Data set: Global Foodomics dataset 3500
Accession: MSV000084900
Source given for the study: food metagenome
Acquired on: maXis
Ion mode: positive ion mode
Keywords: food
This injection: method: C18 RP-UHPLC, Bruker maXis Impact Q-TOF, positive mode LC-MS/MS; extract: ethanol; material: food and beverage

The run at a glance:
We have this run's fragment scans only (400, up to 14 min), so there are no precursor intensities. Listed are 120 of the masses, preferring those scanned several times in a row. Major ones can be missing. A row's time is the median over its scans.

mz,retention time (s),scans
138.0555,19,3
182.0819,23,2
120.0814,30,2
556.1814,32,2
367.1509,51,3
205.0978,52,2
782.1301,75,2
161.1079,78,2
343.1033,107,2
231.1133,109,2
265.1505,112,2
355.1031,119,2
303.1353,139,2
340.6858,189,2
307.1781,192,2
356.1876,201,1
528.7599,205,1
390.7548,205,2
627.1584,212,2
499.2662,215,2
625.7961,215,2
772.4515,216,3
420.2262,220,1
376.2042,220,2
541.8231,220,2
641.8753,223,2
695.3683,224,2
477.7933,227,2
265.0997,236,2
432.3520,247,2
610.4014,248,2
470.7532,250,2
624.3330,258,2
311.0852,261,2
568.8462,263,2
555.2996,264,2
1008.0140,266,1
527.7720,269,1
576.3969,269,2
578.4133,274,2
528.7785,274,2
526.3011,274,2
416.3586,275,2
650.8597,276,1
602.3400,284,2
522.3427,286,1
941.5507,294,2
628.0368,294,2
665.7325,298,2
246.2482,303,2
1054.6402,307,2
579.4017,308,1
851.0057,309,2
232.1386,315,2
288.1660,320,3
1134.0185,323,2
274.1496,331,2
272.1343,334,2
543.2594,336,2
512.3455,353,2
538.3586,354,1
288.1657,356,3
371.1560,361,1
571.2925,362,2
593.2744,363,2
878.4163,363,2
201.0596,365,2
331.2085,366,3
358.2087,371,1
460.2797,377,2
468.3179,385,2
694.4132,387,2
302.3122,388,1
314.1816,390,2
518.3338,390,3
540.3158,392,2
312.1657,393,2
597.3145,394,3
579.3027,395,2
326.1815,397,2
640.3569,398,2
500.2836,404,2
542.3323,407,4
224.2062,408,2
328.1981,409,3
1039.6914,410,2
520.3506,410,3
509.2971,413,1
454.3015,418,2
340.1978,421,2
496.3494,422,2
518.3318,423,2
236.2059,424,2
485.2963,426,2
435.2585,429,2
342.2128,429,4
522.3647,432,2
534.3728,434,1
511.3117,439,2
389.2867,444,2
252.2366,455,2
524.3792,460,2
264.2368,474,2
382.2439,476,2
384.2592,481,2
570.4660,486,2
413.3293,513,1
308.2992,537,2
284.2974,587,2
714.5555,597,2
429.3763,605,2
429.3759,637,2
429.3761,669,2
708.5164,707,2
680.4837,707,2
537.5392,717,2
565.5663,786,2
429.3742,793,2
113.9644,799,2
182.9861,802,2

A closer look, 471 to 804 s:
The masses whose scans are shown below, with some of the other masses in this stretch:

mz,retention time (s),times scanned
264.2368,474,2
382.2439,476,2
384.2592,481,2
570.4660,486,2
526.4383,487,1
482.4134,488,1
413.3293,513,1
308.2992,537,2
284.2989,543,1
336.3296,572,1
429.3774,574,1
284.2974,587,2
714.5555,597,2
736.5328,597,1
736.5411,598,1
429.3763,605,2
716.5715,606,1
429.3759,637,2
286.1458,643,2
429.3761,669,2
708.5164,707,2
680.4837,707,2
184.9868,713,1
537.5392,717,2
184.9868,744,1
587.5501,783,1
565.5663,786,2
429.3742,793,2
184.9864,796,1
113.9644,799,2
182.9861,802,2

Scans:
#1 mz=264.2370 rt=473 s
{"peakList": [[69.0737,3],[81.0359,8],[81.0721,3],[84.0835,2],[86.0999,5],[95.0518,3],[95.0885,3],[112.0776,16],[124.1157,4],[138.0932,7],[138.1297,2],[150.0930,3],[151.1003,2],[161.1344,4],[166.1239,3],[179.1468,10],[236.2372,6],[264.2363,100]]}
Unknown.

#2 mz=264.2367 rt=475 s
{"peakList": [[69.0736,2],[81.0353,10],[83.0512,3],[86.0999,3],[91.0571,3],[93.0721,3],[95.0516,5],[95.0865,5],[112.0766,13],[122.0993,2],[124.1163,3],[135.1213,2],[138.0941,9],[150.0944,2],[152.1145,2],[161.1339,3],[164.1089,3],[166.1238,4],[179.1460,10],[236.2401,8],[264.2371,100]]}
Not annotated.

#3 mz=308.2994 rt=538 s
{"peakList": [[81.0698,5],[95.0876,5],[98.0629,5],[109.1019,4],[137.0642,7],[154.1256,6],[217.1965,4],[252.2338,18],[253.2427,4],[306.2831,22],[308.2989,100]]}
By mass alone: 81.0698 C6H9+.

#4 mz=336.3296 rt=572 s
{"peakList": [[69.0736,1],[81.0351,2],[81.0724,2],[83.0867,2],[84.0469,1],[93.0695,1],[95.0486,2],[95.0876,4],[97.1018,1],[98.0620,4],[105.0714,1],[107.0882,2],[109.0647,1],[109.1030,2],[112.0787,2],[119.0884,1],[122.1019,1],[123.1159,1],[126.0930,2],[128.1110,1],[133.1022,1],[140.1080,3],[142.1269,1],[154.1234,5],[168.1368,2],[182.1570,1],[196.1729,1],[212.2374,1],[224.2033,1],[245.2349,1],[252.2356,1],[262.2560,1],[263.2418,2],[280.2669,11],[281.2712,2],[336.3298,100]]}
Neutral losses: C4H8 to 280.2669. By mass alone: 133.1022 C10H13+, 105.0714 C8H9+, 97.1018 C7H13+, 93.0695 C7H9+, 83.0867 C6H11+.

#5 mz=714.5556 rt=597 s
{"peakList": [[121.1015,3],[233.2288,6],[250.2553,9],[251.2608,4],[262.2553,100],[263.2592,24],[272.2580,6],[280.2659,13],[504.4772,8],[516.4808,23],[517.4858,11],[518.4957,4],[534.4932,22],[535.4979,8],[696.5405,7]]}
Tentatively the lipid HexCer 34:2;O3 (C40H75NO9, [M+H]+).
Peak assignments:
- 696.5405: C40H74NO8+
- 534.4932: C34H64NO3+
- 516.4808: C34H62NO2+
- 504.4772: C33H62NO2+
- 280.2659: C18H34NO+
- 262.2553: C18H32N+
- 250.2553: C17H32N+
- 233.2288: C17H29+

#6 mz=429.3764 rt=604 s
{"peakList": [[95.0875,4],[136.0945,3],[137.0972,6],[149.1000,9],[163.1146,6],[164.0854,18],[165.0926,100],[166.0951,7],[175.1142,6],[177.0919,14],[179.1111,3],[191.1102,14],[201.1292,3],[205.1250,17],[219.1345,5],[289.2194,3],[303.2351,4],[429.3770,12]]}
By mass alone: 165.0926 C10H13O2+, 137.0972 C9H13O+.

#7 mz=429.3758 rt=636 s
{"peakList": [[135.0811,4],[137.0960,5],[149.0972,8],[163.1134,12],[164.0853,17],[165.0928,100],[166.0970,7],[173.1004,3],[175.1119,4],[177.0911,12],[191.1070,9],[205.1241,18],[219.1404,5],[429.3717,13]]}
C29H49O2+; most likely C29H48O2 as [M+H]+. No structure assigned. Class: Prenol lipids.
Peak assignments:
- 429.3717: precursor
- 205.1241: C13H17O2+
- 191.1070: C12H15O2+
- 177.0911: C11H13O2+
- 175.1119: C12H15O+
- 165.0928: C10H13O2+
- 163.1134: C11H15O+
- 149.0972: C10H13O+
- 137.0960: C9H13O+

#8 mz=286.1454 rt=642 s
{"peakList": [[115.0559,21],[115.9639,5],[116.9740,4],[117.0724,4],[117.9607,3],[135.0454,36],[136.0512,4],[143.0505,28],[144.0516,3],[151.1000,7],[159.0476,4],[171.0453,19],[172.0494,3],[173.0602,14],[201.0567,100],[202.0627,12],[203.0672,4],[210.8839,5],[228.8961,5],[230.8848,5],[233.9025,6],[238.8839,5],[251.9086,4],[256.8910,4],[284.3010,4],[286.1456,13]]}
The ion is C17H20NO3+. Class: Benzodioxoles.
Peak assignments:
- 286.1456: precursor
- 201.0567: C12H9O3+
- 173.0602: C11H9O2+
- 171.0453: C11H7O2+
- 143.0505: C10H7O+
- 135.0454: C8H7O2+

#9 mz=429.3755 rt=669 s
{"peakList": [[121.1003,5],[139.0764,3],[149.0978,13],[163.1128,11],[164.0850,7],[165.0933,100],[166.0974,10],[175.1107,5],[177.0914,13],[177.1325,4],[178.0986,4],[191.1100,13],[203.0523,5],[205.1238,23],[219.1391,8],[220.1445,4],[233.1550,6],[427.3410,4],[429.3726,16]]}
Ion formula probably C29H49O2+. A better scan would help confirm this. Much of the strong signal is not assigned to this ion.

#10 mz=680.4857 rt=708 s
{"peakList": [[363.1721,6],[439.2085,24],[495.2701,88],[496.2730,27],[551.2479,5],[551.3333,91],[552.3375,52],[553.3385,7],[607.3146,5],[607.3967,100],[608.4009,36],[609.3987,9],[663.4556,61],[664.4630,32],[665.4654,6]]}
Likely Tris(2,4-di-tert-butylphenyl)phosphate, CC(C)(C)c1ccc(OP(=O)(Oc2ccc(C(C)(C)C)cc2C(C)(C)C)Oc2ccc(C(C)(C)C)cc2C(C)(C)C)c(C(C)(C)C)c1 (C42H63O4P, [M+NH4]+). Class: Organic phosphoric acids and derivatives.
Peak assignments:
- 664.4630: C42H65O4P+•
- 663.4556: C42H64O4P+
- 607.3967: C38H56O4P+
- 552.3375: C34H49O4P+•
- 551.3333: C34H48O4P+
- 495.2701: C30H40O4P+
- 363.1721: C20H28O4P+
Candidates for C42H63O4P [M+NH4]+, with the chance of each:
- Tris(2,4-di-tert-butylphenyl)phosphate, CC(C)(C)c1ccc(OP(=O)(Oc2ccc(C(C)(C)C)cc2C(C)(C)C)Oc2ccc(C(C)(C)C)cc2C(C)(C)C)c(C(C)(C)C)c1 80%
- not listed 20%

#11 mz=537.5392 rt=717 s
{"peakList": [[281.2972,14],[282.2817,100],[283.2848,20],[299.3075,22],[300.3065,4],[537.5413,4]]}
C34H69N2O2+; most likely C34H68N2O2 as [M+H]+. No structure assigned. Class: Fatty Acyls.
Peak assignments:
- 537.5413: precursor
- 299.3075: C18H39N2O+
- 282.2817: C18H36NO+
- 281.2972: C18H37N2+
Candidates for C34H68N2O2 [M+H]+, with the chance of each:
- N-[2-(hexadecanoylamino)ethyl]hexadecanamide, CCCCCCCCCCCCCCCC(=O)NCCNC(=O)CCCCCCCCCCCCCCC 56%
- not listed 44%

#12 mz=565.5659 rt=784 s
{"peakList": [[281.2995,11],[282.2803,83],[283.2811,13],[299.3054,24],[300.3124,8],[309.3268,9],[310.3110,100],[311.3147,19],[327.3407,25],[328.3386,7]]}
[M+H]+ of C36H72N2O2; a weak lead is N-[2-(hexadecanoylamino)ethyl]octadecanamide, CCCCCCCCCCCCCCCCCC(=O)NCCNC(=O)CCCCCCCCCCCCCCC or something close to it.
Peak assignments:
- 310.3110: C20H40NO+
- 309.3268: C20H41N2+
- 299.3054: C18H39N2O+
- 282.2803: C18H36NO+

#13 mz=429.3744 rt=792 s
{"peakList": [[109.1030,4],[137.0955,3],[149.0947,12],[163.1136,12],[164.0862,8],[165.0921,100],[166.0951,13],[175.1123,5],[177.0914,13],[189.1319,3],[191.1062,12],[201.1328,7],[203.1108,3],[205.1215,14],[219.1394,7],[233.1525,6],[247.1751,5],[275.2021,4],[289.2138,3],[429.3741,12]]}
The ion is C29H49O2+. Class: Prenol lipids. A better scan would help confirm this.
Peak assignments:
- 429.3741: precursor
- 275.2021: C18H27O2+
- 219.1394: C14H19O2+
- 177.0914: C11H13O2+
- 175.1123: C12H15O+
- 165.0921: C10H13O2+
- 163.1136: C11H15O+

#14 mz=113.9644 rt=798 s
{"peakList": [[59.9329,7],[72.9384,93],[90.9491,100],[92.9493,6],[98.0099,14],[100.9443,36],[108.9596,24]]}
Likely inorganic or metal-containing ion.

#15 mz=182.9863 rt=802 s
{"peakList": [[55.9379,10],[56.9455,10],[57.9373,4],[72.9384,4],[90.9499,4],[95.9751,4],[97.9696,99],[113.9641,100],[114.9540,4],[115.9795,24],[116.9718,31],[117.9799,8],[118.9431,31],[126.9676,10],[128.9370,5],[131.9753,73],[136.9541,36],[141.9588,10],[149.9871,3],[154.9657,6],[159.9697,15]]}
Likely inorganic or metal-containing ion.

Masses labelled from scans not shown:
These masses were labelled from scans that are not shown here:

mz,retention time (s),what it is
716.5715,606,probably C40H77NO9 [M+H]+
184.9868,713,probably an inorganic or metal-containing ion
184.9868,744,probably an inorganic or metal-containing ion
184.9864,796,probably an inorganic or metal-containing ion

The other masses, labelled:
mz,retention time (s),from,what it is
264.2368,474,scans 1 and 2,unlabelled
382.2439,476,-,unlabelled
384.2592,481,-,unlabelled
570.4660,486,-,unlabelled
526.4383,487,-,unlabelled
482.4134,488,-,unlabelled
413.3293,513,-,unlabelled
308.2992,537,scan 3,unlabelled
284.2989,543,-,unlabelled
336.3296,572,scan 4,unlabelled
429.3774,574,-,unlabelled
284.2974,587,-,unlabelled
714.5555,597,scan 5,"tentatively HexCer 34:2;O3, C40H75NO9 [M+H]+"
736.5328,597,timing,probably [M+Na]+ of the molecule that gives 714.5555 (tentatively HexCer 34:2;O3)
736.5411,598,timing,probably [M+Na]+ of the molecule that gives 714.5555 (tentatively HexCer 34:2;O3)
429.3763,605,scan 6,unlabelled
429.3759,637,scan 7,probably C29H48O2 [M+H]+
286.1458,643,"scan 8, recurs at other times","C17H20NO3+ (perhaps background, or a peak's tail)"
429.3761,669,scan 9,tentatively C29H49O2+ (the spectrum may be mixed)
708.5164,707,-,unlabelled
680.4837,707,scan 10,"likely Tris(2,4-di-tert-butylphenyl)phosphate, C42H63O4P [M+NH4]+, usually a lab contaminant"
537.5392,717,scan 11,probably C34H68N2O2 [M+H]+
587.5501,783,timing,"probably [M+Na]+ of the molecule that gives 565.5663 (tentatively N-[2-(hexadecanoylamino)ethyl]octadecanamide or an isomer), usually a lab contaminant"
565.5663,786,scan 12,"tentatively N-[2-(hexadecanoylamino)ethyl]octadecanamide or an isomer, C36H72N2O2 [M+H]+, usually a lab contaminant"
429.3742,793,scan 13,probably C29H49O2+
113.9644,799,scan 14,probably an inorganic or metal-containing ion
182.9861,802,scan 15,probably an inorganic or metal-containing ion

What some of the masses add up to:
- At 597 s, 3 masses probably come from one molecule, tentatively HexCer 34:2;O3 (C40H75NO9): 714.5555 [M+H]+, 736.5328 [M+Na]+ and 736.5411 [M+Na]+.
- At 786 s, 2 masses probably come from one molecule, tentatively N-[2-(hexadecanoylamino)ethyl]octadecanamide or an isomer (C36H72N2O2), usually a lab contaminant: 565.5663 [M+H]+ and 587.5501 [M+Na]+.